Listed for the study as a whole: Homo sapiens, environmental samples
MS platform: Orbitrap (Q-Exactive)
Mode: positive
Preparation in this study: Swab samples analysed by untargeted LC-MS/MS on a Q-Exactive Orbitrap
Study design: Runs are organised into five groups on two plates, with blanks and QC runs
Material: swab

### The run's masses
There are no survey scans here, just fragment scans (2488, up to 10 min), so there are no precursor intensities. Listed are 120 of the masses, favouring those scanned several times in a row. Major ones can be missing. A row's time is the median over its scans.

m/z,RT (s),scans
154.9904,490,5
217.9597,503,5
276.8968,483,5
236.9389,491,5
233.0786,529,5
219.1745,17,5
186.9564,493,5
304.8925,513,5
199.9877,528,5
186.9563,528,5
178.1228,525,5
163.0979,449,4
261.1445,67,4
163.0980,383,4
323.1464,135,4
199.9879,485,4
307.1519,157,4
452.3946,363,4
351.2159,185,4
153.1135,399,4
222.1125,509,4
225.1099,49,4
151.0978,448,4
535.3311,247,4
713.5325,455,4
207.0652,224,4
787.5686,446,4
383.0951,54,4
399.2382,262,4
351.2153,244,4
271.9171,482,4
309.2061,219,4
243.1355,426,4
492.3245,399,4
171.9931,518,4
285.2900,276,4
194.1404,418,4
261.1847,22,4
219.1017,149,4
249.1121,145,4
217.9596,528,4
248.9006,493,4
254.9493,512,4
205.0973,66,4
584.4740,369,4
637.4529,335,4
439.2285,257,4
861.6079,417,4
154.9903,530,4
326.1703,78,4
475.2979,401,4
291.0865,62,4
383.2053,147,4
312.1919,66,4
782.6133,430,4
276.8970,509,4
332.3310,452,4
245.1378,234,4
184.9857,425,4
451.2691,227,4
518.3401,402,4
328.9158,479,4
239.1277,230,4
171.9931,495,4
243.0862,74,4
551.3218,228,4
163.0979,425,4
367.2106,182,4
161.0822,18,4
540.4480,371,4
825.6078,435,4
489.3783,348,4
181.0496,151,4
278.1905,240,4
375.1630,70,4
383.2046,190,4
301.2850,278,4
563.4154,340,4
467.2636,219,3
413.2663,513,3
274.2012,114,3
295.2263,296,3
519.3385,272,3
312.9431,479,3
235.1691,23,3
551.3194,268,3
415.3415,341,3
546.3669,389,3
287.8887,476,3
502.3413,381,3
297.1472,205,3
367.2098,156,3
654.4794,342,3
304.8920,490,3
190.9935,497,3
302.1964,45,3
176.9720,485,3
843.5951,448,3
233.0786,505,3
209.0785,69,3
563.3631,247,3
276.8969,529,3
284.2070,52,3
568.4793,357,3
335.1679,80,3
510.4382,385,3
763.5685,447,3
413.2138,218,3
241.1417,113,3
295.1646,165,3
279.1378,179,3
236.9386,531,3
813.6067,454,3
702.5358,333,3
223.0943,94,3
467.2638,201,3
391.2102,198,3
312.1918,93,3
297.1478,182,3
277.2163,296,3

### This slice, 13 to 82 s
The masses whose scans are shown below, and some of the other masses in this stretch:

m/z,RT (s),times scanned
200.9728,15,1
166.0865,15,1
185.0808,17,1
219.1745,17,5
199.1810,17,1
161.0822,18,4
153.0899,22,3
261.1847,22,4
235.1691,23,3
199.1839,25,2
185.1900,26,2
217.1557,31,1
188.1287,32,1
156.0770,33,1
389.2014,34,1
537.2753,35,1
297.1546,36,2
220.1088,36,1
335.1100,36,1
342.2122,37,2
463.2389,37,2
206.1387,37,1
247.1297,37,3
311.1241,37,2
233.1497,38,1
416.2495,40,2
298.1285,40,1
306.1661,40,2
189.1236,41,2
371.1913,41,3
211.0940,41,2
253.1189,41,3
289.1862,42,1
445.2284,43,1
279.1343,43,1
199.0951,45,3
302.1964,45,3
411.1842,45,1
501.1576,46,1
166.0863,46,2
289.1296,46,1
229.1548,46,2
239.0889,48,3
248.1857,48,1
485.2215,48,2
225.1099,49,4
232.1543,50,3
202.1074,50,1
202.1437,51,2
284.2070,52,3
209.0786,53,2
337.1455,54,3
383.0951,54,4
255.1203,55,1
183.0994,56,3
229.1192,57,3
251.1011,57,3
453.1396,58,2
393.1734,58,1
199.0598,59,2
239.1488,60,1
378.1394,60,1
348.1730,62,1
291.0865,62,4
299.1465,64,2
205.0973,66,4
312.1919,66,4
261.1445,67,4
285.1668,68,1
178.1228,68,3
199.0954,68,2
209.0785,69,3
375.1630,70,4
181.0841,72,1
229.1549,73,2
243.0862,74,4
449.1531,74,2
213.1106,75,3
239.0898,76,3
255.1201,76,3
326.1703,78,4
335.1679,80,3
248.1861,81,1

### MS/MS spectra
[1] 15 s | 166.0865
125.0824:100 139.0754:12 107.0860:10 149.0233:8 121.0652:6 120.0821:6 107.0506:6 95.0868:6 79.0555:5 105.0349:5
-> Tentative composition C9H12NO2+.

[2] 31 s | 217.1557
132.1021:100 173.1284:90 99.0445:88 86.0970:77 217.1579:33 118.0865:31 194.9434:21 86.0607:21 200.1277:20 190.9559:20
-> Tentative composition C10H21N2O3+. A better scan would help confirm this. Estimated probability 0.83.
Fragment ions:
  200.1277 C10H18NO3+ (loss of NH3)
  173.1284 C8H17N2O2+ (loss of C2H4O)
  132.1021 C6H14NO2+ (loss of C4H7NO)
  118.0865 C5H12NO2+ (loss of C5H9NO)
  99.0445 C5H7O2+
  86.0970 C5H12N+
  86.0607 C4H8NO+

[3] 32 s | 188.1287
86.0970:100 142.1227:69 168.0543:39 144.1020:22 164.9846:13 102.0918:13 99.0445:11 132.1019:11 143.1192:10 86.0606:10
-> C9H18NO3+; most likely C9H17NO3 as [M+H]+. No structure assigned. Estimated probability 0.88. Class: Carboxylic acids and derivatives.
Fragment ions:
  144.1020 C7H14NO2+ (loss of C2H4O)
  142.1227 C8H16NO+ (loss of CH2O2)
  132.1019 C6H14NO2+ (loss of C3H4O)
  102.0918 C5H12NO+ (loss of C4H6O2)
  99.0445 C5H7O2+ (loss of C4H11NO)
  86.0970 C5H12N+
  86.0606 C4H8NO+

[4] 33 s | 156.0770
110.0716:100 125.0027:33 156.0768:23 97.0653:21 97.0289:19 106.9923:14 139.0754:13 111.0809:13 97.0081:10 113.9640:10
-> C6H10N3O2+; most likely C6H9N3O2 as [M+H]+. No structure assigned. A better scan would help confirm this. Estimated probability 0.78.
Fragment ions:
  156.0768 precursor
  110.0716 C5H8N3+ (loss of CH2O2)
  97.0289 C5H5O2+ (loss of CH5N3)
Possible structures for C6H9N3O2 [M+H]+ (probability):
  4-Amino-2,6-dimethoxypyrimidine, COc1cc(N)nc(OC)n1 10%
  4-amino-6-methoxy-1-methylpyrimidin-2-one, COc1cc(N)nc(=O)n1C 3%
  not listed 87%

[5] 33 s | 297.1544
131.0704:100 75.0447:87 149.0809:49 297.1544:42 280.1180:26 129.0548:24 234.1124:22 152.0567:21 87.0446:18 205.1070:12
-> The ion is C12H25O8+. Estimated probability 0.93.
Fragment ions:
  297.1544 precursor
  205.1070 C9H17O5+ (loss of C3H8O3)
  149.0809 C6H13O4+
  131.0704 C6H11O3+
  129.0548 C6H9O3+
  87.0446 C4H7O2+
  75.0447 C3H7O2+

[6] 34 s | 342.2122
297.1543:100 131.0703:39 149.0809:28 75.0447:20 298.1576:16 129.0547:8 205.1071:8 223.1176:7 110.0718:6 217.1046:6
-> Tentative composition C14H32NO8+. Estimated probability 0.51.
Fragment ions:
  297.1543 C12H25O8+ (loss of C2H7N)
  223.1176 C9H19O6+
  149.0809 C6H13O4+
  131.0703 C6H11O3+
  129.0547 C6H9O3+
  75.0447 C3H7O2+

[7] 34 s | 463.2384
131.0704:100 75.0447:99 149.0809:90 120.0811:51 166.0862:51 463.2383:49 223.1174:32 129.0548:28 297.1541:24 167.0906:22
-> Fragments with one fitting formula: 131.0704 C6H11O3+, 129.0548 C6H9O3+, 120.0811 C8H10N+, 75.0447 C3H7O2+. Commonly read as 120.0811 (phenylalanine immonium), though other structures fit.

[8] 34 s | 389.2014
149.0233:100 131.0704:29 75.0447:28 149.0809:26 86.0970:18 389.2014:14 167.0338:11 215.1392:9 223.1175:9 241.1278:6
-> Fragments with one fitting formula: 131.0704 C6H11O3+, 86.0970 C5H12N+, 75.0447 C3H7O2+. Commonly read as 86.0970 (leucine or isoleucine immonium), though other structures fit.

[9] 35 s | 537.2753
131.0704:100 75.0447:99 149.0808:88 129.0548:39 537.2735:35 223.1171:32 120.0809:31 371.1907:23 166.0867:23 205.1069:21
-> Fragments with one fitting formula: 131.0704 C6H11O3+, 129.0548 C6H9O3+, 120.0809 C8H10N+, 75.0447 C3H7O2+. Commonly read as 120.0809 (phenylalanine immonium), though other structures fit.

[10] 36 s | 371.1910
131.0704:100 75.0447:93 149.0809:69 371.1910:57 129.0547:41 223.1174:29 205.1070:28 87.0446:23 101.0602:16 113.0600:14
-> Ranked ion formulas (unconfirmed): C15H31O10+ 0.77. Top candidate: [M+H]+ of C15H30O10. Assuming C15H31O10+: assigned ions: 223.1174 C9H19O6+, 205.1070 C9H17O5+, 149.0809 C6H13O4+, 131.0704 C6H11O3+, 129.0547 C6H9O3+, 113.0600 C6H9O2+, 101.0602 C5H9O2+, 87.0446 C4H7O2+, 75.0447 C3H7O2+.

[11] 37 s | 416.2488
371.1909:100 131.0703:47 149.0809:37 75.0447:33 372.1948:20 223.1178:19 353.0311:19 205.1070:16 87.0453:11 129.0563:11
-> Mass differences fit C2H7N to 371.1909. Fragments with one fitting formula: 75.0447 C3H7O2+. Ranked ion formulas (unconfirmed): C17H38NO10+ 0.12.

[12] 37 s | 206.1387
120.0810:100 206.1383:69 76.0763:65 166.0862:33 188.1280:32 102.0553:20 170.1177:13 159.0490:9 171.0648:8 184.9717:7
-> Likely Dexpanthenol, CC(C)(CO)C(O)C(=O)NCCCO (C9H19NO4, [M+H]+). Estimated probability 0.72.
Fragment ions:
  206.1383 precursor
  188.1280 C9H18NO3+ (loss of H2O)
  170.1177 C9H16NO2+ (loss of 2 H2O)
  120.0810 C8H10N+
  102.0553 C4H8NO2+ from *C(=O)NCCCO
  76.0763 C3H10NO+
Possible structures for C9H19NO4 [M+H]+ (probability):
  Dexpanthenol, CC(C)(CO)C(O)C(=O)NCCCO 72%
  not listed 28%

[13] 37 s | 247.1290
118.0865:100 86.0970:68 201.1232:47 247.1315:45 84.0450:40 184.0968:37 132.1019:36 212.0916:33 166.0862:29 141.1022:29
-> C10H19N2O5+; most likely C10H18N2O5 as [M+H]+. No structure assigned. Estimated probability 0.97.
Fragment ions:
  247.1315 precursor
  212.0916 C10H14NO4+ (loss of H2O + NH3)
  201.1232 C9H17N2O3+ (loss of CH2O2)
  184.0968 C9H14NO3+ (loss of CH5NO2)
  166.0862 C9H12NO2+
  141.1022 C7H13N2O+
  132.1019 C6H14NO2+
  118.0865 C5H12NO2+
  86.0970 C5H12N+
  84.0450 C4H6NO+
Possible structures for C10H18N2O5 [M+H]+ (probability):
  gamma-glutamylvaline, CC(C)C(NC(=O)CCC(N)C(=O)O)C(=O)O 11%
  not listed 89%

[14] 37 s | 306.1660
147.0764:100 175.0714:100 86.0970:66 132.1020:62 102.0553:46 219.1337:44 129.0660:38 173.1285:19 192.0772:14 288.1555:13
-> C12H24N3O6+; most likely C12H23N3O6 as [M+H]+. No structure assigned. Estimated probability 0.97.
Fragment ions:
  288.1555 C12H22N3O5+ (loss of H2O)
  219.1337 C9H19N2O4+ (loss of C3H5NO2)
  192.0772 C9H10N3O2+
  175.0714 C6H11N2O4+
  173.1285 C8H17N2O2+
  147.0764 C5H11N2O3+
  132.1020 C6H14NO2+
  129.0660 C5H9N2O2+
  102.0553 C4H8NO2+
  86.0970 C5H12N+
Possible structures for C12H23N3O6 [M+H]+ (probability):
  Ser-Ser-Leu, CC(C)CC(NC(=O)C(CO)NC(=O)C(N)CO)C(=O)O 49%
  Ser-Ser-Ile, CCC(C)C(NC(=O)C(CO)NC(=O)C(N)CO)C(=O)O 10%
  not listed 41%

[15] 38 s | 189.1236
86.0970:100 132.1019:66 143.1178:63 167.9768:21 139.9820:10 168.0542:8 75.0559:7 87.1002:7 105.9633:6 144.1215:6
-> C8H17N2O3+; most likely C8H16N2O3 as [M+H]+. No structure assigned. Estimated probability 0.99. Class: Carboxylic acids and derivatives.
Fragment ions:
  143.1178 C7H15N2O+ (loss of CH2O2)
  132.1019 C6H14NO2+ (loss of C2H3NO)
  86.0970 C5H12N+
  75.0559 C2H7N2O+
Possible structures for C8H16N2O3 [M+H]+ (probability):
  Gly-Leu, CC(C)CC(NC(=O)CN)C(=O)O 35%
  Gly-Ile, CCC(C)C(NC(=O)CN)C(=O)O 8%
  not listed 57%

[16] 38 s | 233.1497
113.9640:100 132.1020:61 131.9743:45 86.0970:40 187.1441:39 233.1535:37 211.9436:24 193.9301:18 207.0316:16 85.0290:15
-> C10H21N2O4+; most likely C10H20N2O4 as [M+H]+. No structure assigned. Much of the strong signal is not assigned to this ion.

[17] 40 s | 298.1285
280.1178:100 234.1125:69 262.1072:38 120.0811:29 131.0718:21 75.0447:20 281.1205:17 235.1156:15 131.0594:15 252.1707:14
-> C14H20NO6+; most likely C14H19NO6 as [M+H]+. No structure assigned. Estimated probability 0.94. Class: Carboxylic acids and derivatives.
Fragment ions:
  280.1178 C14H18NO5+ (loss of H2O)
  262.1072 C14H16NO4+ (loss of 2 H2O)
  234.1125 C13H16NO3+ (loss of CH2O2 + H2O)
  120.0811 C8H10N+
  75.0447 C3H7O2+
Possible structures for C14H19NO6 [M+H]+ (probability):
  O=C(O)C(Cc1ccccc1)NCC1(O)OCC(O)C1O 24%
  O=C(O)C(Cc1ccccc1)NCC(=O)C(O)C(O)CO 19%
  not listed 57%

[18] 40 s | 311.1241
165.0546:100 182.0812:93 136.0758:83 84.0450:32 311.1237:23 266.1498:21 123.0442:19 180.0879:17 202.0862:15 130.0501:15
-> Glutamyltyrosine, C14H18N2O6, [M+H]+, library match (level 2). SMILES NC(CCC(O)=NC(Cc1ccc(O)cc1)C(=O)O)C(=O)O. Belongs to Organic acids and derivatives > Carboxylic acids and derivatives.
Fragment ions:
  311.1237 precursor
  202.0862 C12H12NO2+
  182.0812 C9H12NO3+
  165.0546 C9H9O3+ from *C(Cc1ccc(O)cc1)C(=O)O
  136.0758 C8H10NO+ tyrosine immonium
  130.0501 C5H8NO3+
  123.0442 C7H7O2+
  84.0450 C4H6NO+

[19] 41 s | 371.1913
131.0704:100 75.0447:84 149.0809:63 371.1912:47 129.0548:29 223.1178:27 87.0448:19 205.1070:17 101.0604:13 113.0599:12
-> Precursor ion composition C15H31O10+; no structure assigned.
Fragment ions:
  371.1912 precursor
  223.1178 C9H19O6+
  205.1070 C9H17O5+
  149.0809 C6H13O4+
  131.0704 C6H11O3+
  129.0548 C6H9O3+
  113.0599 C6H9O2+
  101.0604 C5H9O2+
  87.0448 C4H7O2+
  75.0447 C3H7O2+

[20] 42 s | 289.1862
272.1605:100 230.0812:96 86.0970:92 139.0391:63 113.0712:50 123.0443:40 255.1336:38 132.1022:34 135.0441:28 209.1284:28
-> Tentative composition C12H25N4O4+. Estimated probability 0.51.
Fragment ions:
  272.1605 C12H22N3O4+ (loss of NH3)
  209.1284 C11H17N2O2+
  139.0391 C7H7O3+
  135.0441 C8H7O2+
  132.1022 C6H14NO2+
  123.0443 C7H7O2+
  113.0712 C5H9N2O+
  86.0970 C5H12N+

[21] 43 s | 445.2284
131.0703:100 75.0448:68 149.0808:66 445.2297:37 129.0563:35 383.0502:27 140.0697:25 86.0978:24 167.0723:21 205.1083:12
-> Fragments with one fitting formula: 131.0703 C6H11O3+, 75.0448 C3H7O2+.

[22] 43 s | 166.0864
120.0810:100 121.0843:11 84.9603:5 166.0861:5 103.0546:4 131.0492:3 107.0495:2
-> The ion is C9H12NO2+. Estimated probability 1.00.
Fragment ions:
  166.0861 precursor
  120.0810 C8H10N+ (loss of CH2O2)

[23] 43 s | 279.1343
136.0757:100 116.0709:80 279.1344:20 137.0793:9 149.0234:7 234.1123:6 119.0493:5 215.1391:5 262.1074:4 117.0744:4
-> [M+H]+ of tyrosyl-proline (C14H18N2O4); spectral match. NC(Cc1ccc(O)cc1)C(=O)N1CCCC1C(=O)O. Class: Organic acids and derivatives / Carboxylic acids and derivatives.
Fragment ions:
  279.1344 precursor
  262.1074 C14H16NO4+ (loss of NH3)
  234.1123 C13H16NO3+ (loss of CH3NO)
  149.0234 C8H5O3+
  136.0757 C8H10NO+ tyrosine immonium
  119.0493 C8H7O+
  116.0709 C5H10NO2+ from *N1CCCC1C(=O)O

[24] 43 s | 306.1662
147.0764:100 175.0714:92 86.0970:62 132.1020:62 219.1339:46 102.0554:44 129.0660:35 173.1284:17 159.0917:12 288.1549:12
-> C12H24N3O6+; most likely C12H23N3O6 as [M+H]+. No structure assigned. Estimated probability 0.98.
Fragment ions:
  288.1549 C12H22N3O5+ (loss of H2O)
  219.1339 C9H19N2O4+ (loss of C3H5NO2)
  175.0714 C6H11N2O4+
  173.1284 C8H17N2O2+
  159.0917 C10H11N2+
  147.0764 C5H11N2O3+
  132.1020 C6H14NO2+
  129.0660 C5H9N2O2+
  102.0554 C4H8NO2+
  86.0970 C5H12N+
Possible structures for C12H23N3O6 [M+H]+ (probability):
  Ser-Ser-Leu, CC(C)CC(NC(=O)C(CO)NC(=O)C(N)CO)C(=O)O 49%
  Ser-Ser-Ile, CCC(C)C(NC(=O)C(CO)NC(=O)C(N)CO)C(=O)O 10%
  not listed 41%

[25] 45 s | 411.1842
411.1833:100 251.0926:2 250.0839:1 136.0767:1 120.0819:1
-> C16H28N4NaO7+; most likely C16H28N4O7 as [M+Na]+. No structure assigned. This ion alone may not settle the call. Estimated probability 0.79.
Fragment ions:
  411.1833 precursor
  251.0926 C13H15O5+
  136.0767 C8H10NO+

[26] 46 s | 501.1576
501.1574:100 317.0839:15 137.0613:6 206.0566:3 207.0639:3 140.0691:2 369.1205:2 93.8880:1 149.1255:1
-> Tentative composition C20H30NaO13+. A better scan would help confirm this. Estimated probability 0.86.
Fragment ions:
  501.1574 precursor
  317.0839 C11H18NaO9+
  207.0639 C9H12NaO4+
  206.0566 C11H10O4+•
Possible structures for C20H30O13 [M+Na]+ (probability):
  Kelampayoside A, COc1cc(OC2OC(COC3OCC(O)(CO)C3O)C(O)C(O)C2O)cc(OC)c1OC 14%
  COc1cc(OC2OC(COC3OCC(O)C(O)C3O)C(O)C(O)C2O)cc(OC)c1OC 3%
  not listed 83%

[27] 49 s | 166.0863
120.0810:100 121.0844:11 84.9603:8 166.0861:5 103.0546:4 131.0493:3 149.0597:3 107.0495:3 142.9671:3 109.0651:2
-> The ion is C9H12NO2+. Estimated probability 1.00.
Fragment ions:
  166.0861 precursor
  120.0810 C8H10N+ (loss of CH2O2)

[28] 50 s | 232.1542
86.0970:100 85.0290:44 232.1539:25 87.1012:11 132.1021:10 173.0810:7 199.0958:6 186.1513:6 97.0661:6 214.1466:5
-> Lipid: CAR 4:0 (C11H21NO4, [M+H]+).
Fragment ions:
  232.1539 precursor
  173.0810 C8H13O4+ (loss of C3H9N)
  132.1021 C6H14NO2+
  86.0970 C5H12N+
  85.0290 C4H5O2+

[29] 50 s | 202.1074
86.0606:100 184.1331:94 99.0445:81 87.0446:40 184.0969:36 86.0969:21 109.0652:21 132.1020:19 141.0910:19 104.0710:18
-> The ion is C9H16NO4+. Possibly formed in the source. Estimated probability 1.00.
Fragment ions:
  184.0969 C9H14NO3+ (loss of H2O)
  141.0910 C8H13O2+ (loss of CH3NO2)
  132.1020 C6H14NO2+ (loss of C3H2O2)
  109.0652 C7H9O+ (loss of C2H7NO3)
  104.0710 C4H10NO2+ (loss of C5H6O2)
  99.0445 C5H7O2+
  87.0446 C4H7O2+
  86.0969 C5H12N+
  86.0606 C4H8NO+

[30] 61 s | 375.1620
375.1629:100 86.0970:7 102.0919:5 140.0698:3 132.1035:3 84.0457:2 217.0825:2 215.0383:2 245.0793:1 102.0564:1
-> Fragments with one fitting formula: 102.0919 C5H12NO+, 86.0970 C5H12N+. Commonly read as 86.0970 (leucine or isoleucine immonium), though other structures fit.

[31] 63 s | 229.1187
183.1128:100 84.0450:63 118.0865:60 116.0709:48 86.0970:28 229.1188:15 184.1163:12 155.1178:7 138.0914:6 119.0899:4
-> [M+H]+ of C10H16N2O4. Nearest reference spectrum Pyroglutamylvaline, CC(C)C(NC(=O)C1CCC(=O)N1)C(=O)O; the fit is partial, so an isomer is as likely. (Organic acids and derivatives > Carboxylic acids and derivatives).
Fragment ions:
  229.1188 precursor
  183.1128 C9H15N2O2+ (loss of CH2O2)
  155.1178 C8H15N2O+ (loss of C2H2O3)
  138.0914 C8H12NO+ (loss of C2H5NO3)
  118.0865 C5H12NO2+
  116.0709 C5H10NO2+
  86.0970 C5H12N+
  84.0450 C4H6NO+

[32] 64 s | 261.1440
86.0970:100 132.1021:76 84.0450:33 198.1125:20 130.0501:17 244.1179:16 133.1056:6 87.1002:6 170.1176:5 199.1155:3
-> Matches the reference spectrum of gamma-Glutamylleucine. Formula C11H20N2O5, ion [M+H]+, structure CC(C)CC(NC(=O)CCC(N)C(=O)O)C(=O)O. Stereochemistry is not determined. (Organic acids and derivatives / Carboxylic acids and derivatives).
Fragment ions:
  244.1179 C11H18NO5+ (loss of NH3)
  198.1125 C10H16NO3+ (loss of CH5NO2)
  170.1176 C9H16NO2+ (loss of C2H5NO3)
  132.1021 C6H14NO2+
  130.0501 C5H8NO3+
  86.0970 C5H12N+
  84.0450 C4H6NO+

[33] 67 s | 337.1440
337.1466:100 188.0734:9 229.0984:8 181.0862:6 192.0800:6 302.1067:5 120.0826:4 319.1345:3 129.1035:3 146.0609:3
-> Mass differences fit H2O to 319.1345, H2O + NH3 to 302.1067.

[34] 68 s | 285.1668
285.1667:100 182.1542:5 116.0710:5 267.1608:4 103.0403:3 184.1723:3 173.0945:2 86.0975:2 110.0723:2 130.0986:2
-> No annotation.

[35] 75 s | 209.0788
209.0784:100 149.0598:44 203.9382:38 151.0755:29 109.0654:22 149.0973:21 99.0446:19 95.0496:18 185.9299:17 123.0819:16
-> Fragments with one fitting formula: 109.0654 C7H9O+, 99.0446 C5H7O2+, 95.0496 C6H7O+.

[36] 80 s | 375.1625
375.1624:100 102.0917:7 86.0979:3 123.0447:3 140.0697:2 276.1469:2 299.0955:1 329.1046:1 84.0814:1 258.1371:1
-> Fragments with one fitting formula: 123.0447 C7H7O2+, 102.0917 C5H12NO+, 84.0814 C5H10N+.

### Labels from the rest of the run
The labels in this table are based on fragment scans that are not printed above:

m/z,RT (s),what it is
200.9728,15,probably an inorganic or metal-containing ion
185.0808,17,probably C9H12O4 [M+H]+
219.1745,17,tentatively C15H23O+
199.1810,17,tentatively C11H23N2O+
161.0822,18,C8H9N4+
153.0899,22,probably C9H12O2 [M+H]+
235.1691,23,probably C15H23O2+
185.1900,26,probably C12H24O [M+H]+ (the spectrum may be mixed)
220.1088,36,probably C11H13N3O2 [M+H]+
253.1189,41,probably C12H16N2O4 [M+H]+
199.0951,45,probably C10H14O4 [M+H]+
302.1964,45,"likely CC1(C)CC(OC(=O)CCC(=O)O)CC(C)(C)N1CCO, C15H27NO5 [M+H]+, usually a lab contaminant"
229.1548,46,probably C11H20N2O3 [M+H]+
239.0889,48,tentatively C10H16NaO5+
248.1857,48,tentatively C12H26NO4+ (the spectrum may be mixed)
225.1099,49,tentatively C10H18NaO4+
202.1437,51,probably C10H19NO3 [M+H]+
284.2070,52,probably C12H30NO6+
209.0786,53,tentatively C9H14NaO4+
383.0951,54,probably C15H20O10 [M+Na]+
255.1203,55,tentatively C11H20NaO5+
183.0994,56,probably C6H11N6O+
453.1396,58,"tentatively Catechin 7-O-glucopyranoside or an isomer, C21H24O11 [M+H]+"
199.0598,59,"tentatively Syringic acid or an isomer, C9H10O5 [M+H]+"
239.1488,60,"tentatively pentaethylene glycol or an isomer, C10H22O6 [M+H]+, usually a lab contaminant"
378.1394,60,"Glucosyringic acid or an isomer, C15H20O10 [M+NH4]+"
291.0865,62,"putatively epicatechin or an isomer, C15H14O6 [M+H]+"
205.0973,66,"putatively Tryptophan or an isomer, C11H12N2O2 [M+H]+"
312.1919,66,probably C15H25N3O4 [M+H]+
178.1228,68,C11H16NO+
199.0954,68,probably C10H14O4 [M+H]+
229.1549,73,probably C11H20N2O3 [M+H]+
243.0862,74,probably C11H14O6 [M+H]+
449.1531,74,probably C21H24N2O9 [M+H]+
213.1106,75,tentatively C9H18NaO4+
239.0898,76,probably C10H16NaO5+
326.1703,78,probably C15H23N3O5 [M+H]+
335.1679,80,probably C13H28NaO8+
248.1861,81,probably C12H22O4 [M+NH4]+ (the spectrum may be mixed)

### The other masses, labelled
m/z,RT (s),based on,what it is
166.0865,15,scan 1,tentatively C9H12NO2+
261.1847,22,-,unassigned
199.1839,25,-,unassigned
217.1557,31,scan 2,tentatively C10H21N2O3+
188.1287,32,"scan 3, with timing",probably [M+H-H2O]+ of the molecule that gives 206.1387 (likely Dexpanthenol)
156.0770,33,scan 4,probably C6H9N3O2 [M+H]+
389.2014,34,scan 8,unassigned
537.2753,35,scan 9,unassigned
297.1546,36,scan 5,C12H25O8+
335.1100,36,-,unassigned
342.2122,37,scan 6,tentatively C14H32NO8+
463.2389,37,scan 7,unassigned
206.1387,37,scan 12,"likely Dexpanthenol, C9H19NO4 [M+H]+"
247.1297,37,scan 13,probably C10H18N2O5 [M+H]+
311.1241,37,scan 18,"putatively Glutamyltyrosine, C14H18N2O6 [M+H]+"
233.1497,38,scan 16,probably C10H20N2O4 [M+H]+ (the spectrum may be mixed)
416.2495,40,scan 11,unassigned
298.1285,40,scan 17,probably C14H19NO6 [M+H]+
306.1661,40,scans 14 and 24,probably C12H23N3O6 [M+H]+
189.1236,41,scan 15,probably C8H16N2O3 [M+H]+
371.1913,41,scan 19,C15H31O10+
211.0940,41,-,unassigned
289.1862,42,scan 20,tentatively C12H25N4O4+
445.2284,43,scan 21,unassigned
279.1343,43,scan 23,"putatively tyrosyl-proline, C14H18N2O4 [M+H]+"
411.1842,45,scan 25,probably C16H28N4O7 [M+Na]+
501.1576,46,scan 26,tentatively C20H30NaO13+
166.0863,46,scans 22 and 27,C9H12NO2+
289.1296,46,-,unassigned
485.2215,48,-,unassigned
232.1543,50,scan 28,"CAR 4:0, C11H21NO4 [M+H]+"
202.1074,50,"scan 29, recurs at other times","C9H16NO4+ (perhaps background, or a peak's tail)"
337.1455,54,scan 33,unassigned
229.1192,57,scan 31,"tentatively Pyroglutamylvaline or an isomer, C10H16N2O4 [M+H]+"
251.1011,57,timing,probably [M+Na]+ of the molecule that gives 229.1192 (tentatively Pyroglutamylvaline or an isomer)
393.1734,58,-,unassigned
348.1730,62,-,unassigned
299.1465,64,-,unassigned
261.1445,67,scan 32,"putatively gamma-Glutamylleucine or an isomer, C11H20N2O5 [M+H]+"
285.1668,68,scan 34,unassigned
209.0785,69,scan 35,unassigned
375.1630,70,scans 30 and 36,unassigned
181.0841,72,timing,probably [M+H-H2O]+ of the molecule that gives 199.0954 (C10H14O4)
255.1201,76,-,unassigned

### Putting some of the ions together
- At 37 s, 2 masses probably come from one molecule, likely Dexpanthenol (C9H19NO4): 206.1387 [M+H]+ and 188.1287 [M+H-H2O]+.
- At 57 s, 2 masses probably come from one molecule, tentatively Pyroglutamylvaline or an isomer (C10H16N2O4): 229.1192 [M+H]+ and 251.1011 [M+Na]+.
- At 68 s, 2 masses probably come from one molecule, C10H14O4: 199.0954 [M+H]+ and 181.0841 [M+H-H2O]+.